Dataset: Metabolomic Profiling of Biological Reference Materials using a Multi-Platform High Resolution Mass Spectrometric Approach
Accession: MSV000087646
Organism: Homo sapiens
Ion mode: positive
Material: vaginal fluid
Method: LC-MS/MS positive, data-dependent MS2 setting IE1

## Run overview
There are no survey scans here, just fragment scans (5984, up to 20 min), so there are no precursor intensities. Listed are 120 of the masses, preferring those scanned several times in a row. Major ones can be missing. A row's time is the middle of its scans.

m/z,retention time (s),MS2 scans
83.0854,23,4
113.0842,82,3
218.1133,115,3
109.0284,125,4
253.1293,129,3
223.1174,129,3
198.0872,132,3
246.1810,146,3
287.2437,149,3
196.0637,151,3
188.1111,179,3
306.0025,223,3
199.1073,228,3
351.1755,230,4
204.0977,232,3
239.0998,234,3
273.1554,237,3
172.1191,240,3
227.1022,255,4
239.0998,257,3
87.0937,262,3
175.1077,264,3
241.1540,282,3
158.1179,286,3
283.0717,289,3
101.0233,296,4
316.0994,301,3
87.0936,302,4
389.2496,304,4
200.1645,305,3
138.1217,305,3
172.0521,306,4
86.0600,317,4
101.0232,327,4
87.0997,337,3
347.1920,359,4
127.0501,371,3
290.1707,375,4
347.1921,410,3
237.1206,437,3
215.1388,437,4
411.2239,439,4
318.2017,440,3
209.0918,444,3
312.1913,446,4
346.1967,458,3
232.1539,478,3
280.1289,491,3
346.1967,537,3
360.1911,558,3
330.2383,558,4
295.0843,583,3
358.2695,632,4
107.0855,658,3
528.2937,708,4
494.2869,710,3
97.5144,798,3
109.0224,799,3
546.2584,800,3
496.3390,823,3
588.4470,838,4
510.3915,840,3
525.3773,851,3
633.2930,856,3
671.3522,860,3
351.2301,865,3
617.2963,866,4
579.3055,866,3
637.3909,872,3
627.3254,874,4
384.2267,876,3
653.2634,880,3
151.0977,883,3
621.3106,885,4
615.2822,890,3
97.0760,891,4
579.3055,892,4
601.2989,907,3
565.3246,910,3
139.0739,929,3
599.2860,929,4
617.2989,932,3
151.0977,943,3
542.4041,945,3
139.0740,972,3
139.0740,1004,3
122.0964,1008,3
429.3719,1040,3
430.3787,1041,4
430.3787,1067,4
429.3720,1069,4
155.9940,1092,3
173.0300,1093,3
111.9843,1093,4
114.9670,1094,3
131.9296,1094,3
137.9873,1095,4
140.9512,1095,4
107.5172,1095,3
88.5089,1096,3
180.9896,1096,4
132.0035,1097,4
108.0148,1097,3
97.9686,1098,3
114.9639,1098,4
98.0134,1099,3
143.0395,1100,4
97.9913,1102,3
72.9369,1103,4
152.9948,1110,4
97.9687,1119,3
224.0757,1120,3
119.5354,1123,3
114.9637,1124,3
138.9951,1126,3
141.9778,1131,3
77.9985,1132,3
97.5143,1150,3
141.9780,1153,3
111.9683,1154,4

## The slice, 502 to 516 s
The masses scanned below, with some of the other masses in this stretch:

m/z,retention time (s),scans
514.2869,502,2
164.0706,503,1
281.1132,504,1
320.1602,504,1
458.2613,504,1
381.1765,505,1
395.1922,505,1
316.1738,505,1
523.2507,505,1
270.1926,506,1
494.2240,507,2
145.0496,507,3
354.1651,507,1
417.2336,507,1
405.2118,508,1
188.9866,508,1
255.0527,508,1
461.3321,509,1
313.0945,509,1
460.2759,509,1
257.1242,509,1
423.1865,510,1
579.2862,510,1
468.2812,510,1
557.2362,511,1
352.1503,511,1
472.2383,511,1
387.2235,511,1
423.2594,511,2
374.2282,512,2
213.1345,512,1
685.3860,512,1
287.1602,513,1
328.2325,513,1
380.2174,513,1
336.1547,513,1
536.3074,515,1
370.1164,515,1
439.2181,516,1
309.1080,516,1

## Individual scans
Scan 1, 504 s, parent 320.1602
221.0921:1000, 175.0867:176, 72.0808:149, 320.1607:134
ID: C16H22N3O4+; most likely C16H21N3O4 as [M+H]+. No structure assigned.
Chance of each structure for C16H21N3O4 [M+H]+: CC(C)C(N)C(=O)NC(CC1C(=O)Nc2ccccc21)C(=O)O (in silico) (11%); not listed (89%)

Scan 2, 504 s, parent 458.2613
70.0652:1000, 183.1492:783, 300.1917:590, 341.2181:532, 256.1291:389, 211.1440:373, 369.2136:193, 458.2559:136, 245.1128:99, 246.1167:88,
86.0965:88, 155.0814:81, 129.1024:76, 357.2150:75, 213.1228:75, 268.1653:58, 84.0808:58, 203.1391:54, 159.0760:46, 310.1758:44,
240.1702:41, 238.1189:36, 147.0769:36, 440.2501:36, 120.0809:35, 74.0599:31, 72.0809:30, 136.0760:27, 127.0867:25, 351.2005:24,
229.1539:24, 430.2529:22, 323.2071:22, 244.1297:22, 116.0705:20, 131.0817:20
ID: Tentative composition C20H36N5O7+.

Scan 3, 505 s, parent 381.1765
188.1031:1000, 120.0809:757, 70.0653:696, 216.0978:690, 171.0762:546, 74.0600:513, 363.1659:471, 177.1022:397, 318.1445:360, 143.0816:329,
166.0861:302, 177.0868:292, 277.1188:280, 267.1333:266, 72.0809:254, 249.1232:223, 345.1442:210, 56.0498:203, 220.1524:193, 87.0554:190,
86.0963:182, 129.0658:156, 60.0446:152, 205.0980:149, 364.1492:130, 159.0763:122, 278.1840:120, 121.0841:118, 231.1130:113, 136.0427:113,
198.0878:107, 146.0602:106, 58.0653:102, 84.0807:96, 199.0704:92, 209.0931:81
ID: Precursor loses NH3 to 364.1492, H2O to 363.1659. Likely Asn-Thr-Phe, CC(O)C(NC(=O)C(N)CC(N)=O)C(=O)NC(Cc1ccccc1)C(=O)O or a close isomer (C17H24N4O6, [M+H]+).

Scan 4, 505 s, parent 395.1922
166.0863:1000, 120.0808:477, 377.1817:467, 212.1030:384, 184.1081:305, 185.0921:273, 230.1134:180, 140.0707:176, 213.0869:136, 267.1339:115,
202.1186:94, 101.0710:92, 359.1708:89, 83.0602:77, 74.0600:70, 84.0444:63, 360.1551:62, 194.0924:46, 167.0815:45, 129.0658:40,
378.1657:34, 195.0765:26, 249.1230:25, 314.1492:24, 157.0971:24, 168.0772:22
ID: Precursor loses H2O to 377.1817. Likely Gln-Thr-Phe, CC(O)C(NC(=O)C(N)CCC(N)=O)C(=O)NC(Cc1ccccc1)C(=O)O or a close isomer (C18H26N4O6, [M+H]+).

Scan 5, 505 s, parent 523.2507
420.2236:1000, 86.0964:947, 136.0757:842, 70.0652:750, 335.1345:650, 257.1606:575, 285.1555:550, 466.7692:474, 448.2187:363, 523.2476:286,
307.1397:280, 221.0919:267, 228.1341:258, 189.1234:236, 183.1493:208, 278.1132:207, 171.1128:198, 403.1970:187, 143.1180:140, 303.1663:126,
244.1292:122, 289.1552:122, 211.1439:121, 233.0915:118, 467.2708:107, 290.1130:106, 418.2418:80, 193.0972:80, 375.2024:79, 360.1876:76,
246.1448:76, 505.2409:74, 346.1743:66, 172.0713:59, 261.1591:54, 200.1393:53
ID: C23H35N6O8+; most likely C23H34N6O8 as [M+H]+. No structure assigned.
Chance of each structure for C23H34N6O8 [M+H]+: CC(C)CC(NC(=O)CNC(=O)CNC(=O)CNC(=O)C(N)Cc1ccc(O)cc1)C(=O)NCC(=O)O (in silico) (11%); not listed (89%)

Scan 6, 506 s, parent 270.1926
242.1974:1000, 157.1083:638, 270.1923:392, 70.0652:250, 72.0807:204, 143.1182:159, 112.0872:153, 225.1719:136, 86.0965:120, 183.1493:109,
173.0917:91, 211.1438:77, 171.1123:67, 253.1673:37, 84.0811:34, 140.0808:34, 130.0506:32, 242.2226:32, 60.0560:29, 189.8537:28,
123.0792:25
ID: Precursor loses CO to 242.1974, CH3NO to 225.1719. Tentative composition C12H24N5O2+.

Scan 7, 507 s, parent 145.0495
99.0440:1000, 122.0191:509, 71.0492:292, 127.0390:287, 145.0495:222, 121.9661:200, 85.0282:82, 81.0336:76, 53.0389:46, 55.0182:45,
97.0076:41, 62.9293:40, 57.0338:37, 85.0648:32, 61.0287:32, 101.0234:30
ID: The ion is C6H9O4+.

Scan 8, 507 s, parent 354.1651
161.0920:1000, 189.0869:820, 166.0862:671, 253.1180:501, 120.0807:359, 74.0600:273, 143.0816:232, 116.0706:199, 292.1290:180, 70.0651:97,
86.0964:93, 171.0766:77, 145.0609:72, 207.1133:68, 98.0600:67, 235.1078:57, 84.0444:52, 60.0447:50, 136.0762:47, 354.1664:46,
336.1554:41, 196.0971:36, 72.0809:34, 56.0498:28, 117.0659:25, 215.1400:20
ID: [M+H]+ of C16H23N3O6; a weak lead is Thr-Ser-Phe, CC(O)C(N)C(=O)NC(CO)C(=O)NC(Cc1ccccc1)C(=O)O or something close to it.

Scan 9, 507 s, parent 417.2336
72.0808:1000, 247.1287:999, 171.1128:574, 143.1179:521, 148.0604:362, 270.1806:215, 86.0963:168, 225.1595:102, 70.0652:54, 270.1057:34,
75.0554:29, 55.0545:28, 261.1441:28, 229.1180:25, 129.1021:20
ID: C18H33N4O7+; most likely C18H32N4O7 as [M+H]+. No structure assigned.
Chance of each structure for C18H32N4O7 [M+H]+: CC(C)CC(NC(=O)CN)C(=O)NC(C(=O)NC(CCC(=O)O)C(=O)O)C(C)C (in silico) (10%); CCC(C)C(NC(=O)CN)C(=O)NC(C(=O)NC(CCC(=O)O)C(=O)O)C(C)C (in silico) (3%); not listed (87%)

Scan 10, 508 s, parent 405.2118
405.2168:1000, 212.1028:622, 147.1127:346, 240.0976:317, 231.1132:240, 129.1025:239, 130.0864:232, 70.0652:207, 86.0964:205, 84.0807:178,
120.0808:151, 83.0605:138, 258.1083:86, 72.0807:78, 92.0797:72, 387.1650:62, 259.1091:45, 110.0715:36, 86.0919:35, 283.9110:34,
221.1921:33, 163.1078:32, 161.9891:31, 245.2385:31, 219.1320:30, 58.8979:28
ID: By mass alone: 147.1127 C6H15N2O2+, 130.0864 C6H12NO2+, 129.1025 C6H13N2O+, 86.0964 C5H12N+, 70.0652 C4H8N+. Possible markers: 86.0964 (leucine or isoleucine immonium), 70.0652 (proline immonium).

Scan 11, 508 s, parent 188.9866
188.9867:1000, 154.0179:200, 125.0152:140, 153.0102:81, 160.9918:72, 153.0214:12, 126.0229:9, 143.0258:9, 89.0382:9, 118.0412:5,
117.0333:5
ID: The ion is C8H7Cl2O+.

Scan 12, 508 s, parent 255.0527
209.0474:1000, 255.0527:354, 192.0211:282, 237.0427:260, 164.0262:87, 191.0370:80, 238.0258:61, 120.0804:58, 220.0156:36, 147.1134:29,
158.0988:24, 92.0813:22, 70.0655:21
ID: C11H12ClN2O3+; most likely C11H11ClN2O3 as [M+H]+. No structure assigned.
Chance of each structure for C11H11ClN2O3 [M+H]+: NC(CC1C(=O)Nc2cccc(Cl)c21)C(=O)O (in silico) (10%); NC(CC1C(=O)Nc2ccc(Cl)cc21)C(=O)O (in silico) (4%); not listed (86%)

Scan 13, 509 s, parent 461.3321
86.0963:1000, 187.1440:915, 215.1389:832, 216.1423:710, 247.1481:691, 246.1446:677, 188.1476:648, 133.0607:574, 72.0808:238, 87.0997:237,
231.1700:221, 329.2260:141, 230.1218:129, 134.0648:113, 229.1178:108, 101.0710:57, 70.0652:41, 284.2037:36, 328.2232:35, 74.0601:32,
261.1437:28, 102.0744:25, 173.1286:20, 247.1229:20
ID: By mass alone: 101.0710 C4H9N2O+, 86.0963 C5H12N+, 72.0808 C4H10N+. Possible markers: 86.0963 (leucine or isoleucine immonium).

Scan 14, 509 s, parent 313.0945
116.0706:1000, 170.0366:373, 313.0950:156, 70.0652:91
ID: C14H18ClN2O4+; most likely C14H17ClN2O4 as [M+H]+. No structure assigned.
Chance of each structure for C14H17ClN2O4 [M+H]+: NC(Cc1ccc(O)c(Cl)c1)C(=O)N1CCCC1C(=O)O (in silico) (23%); not listed (77%)

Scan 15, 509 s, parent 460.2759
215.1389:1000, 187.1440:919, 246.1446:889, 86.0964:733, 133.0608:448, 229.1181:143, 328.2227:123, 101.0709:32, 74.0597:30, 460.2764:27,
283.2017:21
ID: C20H38N5O7+; most likely C20H37N5O7 as [M+H]+. No structure assigned.

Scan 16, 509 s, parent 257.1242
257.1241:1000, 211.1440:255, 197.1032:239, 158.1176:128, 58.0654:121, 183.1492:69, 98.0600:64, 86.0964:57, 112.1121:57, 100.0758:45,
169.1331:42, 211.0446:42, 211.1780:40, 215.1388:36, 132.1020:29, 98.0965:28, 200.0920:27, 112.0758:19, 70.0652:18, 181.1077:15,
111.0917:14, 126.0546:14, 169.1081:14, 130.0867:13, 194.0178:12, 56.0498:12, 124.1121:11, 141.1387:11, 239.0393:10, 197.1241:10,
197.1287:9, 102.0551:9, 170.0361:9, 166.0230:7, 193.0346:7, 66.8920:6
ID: Precursor loses C2H4O2 to 197.1032. Tentative composition C10H17N4O4+. This ion alone may not settle the call.

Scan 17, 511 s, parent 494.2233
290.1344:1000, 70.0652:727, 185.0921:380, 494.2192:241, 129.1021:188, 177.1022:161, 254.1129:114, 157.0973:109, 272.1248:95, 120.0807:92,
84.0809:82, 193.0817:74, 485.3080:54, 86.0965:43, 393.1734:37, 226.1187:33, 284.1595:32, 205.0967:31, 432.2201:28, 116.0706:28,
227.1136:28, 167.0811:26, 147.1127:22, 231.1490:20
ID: C22H32N5O8+; most likely C22H31N5O8 as [M+H]+. No structure assigned. Class: Polypeptides.

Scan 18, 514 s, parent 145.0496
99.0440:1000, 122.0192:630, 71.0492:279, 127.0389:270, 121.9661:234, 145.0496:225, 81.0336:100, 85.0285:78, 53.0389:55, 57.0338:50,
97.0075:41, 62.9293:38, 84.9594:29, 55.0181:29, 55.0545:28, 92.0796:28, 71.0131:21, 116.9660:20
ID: The ion is C6H9O4+.

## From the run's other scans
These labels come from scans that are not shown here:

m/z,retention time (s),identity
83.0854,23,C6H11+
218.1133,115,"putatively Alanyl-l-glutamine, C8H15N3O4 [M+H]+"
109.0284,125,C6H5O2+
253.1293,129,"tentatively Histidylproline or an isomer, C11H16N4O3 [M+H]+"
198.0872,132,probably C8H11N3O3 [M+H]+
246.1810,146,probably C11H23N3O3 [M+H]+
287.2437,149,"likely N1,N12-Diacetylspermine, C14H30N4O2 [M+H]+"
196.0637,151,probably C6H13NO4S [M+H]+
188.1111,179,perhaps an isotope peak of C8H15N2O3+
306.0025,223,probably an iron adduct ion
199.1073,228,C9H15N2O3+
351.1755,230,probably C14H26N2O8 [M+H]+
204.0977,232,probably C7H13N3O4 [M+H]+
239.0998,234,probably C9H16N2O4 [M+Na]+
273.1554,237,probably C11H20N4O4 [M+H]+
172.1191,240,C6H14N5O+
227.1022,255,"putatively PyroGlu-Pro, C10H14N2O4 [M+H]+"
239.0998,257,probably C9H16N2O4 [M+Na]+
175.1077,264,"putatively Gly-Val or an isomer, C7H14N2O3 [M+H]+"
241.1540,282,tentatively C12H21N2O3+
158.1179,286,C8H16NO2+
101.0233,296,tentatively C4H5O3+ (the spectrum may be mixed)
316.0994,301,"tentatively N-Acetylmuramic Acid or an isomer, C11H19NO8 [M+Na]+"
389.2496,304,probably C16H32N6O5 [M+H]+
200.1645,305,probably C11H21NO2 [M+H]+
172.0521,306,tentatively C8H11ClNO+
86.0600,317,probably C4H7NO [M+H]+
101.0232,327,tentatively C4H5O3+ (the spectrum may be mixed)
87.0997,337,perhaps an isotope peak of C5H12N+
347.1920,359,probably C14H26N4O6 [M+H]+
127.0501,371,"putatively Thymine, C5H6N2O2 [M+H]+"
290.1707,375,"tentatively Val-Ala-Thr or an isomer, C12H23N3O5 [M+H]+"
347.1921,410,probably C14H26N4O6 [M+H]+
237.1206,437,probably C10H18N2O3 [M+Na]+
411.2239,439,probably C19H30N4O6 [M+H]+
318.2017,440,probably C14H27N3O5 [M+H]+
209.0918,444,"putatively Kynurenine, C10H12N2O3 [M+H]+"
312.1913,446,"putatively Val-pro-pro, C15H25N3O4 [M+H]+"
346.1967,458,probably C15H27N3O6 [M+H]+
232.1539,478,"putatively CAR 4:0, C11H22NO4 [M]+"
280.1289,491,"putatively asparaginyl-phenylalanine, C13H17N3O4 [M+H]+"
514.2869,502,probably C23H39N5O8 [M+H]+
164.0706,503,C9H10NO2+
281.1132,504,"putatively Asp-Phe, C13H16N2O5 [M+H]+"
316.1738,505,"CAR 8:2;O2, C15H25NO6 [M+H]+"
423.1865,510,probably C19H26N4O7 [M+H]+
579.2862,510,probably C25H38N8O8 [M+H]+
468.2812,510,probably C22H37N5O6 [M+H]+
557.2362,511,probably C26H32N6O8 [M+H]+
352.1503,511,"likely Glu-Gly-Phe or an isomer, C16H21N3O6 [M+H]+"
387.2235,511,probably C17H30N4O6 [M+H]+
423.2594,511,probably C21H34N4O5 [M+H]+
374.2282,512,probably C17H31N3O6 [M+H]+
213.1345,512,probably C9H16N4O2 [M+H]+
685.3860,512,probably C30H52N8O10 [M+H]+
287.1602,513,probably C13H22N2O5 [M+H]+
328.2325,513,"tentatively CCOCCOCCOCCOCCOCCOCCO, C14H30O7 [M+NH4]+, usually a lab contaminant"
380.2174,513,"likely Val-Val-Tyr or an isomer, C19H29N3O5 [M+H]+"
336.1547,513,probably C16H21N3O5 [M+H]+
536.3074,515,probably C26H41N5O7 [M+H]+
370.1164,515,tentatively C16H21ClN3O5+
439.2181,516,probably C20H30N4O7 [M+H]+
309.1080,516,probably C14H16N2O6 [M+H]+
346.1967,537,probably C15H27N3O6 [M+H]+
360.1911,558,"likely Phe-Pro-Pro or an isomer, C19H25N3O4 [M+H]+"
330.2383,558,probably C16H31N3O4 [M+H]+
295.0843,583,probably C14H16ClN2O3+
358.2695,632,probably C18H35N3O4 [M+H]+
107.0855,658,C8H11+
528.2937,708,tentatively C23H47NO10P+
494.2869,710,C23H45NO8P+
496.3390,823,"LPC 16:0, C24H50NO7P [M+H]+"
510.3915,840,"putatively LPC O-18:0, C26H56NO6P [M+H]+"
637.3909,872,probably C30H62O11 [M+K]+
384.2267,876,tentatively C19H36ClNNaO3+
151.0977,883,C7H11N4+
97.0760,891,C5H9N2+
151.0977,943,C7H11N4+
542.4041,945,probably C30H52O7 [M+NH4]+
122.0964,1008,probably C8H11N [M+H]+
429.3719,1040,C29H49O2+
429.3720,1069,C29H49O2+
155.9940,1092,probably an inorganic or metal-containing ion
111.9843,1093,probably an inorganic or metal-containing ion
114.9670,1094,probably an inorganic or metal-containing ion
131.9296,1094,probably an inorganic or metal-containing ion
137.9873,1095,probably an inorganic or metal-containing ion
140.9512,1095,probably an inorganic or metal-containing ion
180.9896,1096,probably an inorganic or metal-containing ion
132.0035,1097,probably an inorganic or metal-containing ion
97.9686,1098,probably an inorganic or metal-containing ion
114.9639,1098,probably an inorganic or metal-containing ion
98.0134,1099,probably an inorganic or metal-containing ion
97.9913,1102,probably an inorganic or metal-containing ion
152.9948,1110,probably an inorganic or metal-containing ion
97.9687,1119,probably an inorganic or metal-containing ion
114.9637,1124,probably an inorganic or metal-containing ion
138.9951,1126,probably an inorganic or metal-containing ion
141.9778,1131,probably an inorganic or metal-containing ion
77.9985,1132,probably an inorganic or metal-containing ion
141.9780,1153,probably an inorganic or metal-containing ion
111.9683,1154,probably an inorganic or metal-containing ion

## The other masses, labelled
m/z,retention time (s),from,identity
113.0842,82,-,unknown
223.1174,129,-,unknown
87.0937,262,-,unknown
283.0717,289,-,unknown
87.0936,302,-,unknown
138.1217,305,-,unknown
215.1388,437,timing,probably [M+H]+ of the molecule that gives 237.1206 (C10H18N2O3)
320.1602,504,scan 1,probably C16H21N3O4 [M+H]+
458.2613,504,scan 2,tentatively C20H36N5O7+
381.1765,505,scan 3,"likely Asn-Thr-Phe or an isomer, C17H24N4O6 [M+H]+"
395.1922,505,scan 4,"likely Gln-Thr-Phe or an isomer, C18H26N4O6 [M+H]+"
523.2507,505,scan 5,probably C23H34N6O8 [M+H]+
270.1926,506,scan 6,tentatively C12H24N5O2+
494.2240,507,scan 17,probably C22H31N5O8 [M+H]+
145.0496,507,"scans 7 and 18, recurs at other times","C6H9O4+ (perhaps background, or a peak's tail)"
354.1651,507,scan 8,"tentatively Thr-Ser-Phe or an isomer, C16H23N3O6 [M+H]+"
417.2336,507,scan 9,probably C18H32N4O7 [M+H]+
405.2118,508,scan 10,unknown
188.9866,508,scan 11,C8H7Cl2O+
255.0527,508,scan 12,probably C11H11ClN2O3 [M+H]+
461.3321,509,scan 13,unknown
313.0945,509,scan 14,probably C14H17ClN2O4 [M+H]+
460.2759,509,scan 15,probably C20H37N5O7 [M+H]+
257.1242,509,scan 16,tentatively C10H17N4O4+
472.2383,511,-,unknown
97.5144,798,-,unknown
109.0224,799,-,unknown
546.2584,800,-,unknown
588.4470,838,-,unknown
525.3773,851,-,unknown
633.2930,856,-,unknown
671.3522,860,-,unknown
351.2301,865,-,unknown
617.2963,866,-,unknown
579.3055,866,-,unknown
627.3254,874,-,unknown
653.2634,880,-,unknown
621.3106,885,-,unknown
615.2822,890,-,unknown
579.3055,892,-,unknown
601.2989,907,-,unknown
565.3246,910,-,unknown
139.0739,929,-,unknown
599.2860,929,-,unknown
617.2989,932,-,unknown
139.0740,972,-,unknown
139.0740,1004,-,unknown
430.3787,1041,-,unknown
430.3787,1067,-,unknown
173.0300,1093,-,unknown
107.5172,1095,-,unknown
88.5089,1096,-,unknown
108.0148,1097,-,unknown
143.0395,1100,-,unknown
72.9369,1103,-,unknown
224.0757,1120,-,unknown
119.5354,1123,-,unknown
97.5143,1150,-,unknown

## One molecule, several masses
- At 437 s, 2 masses probably come from one molecule, C10H18N2O3: 237.1206 [M+Na]+ and 215.1388 [M+H]+.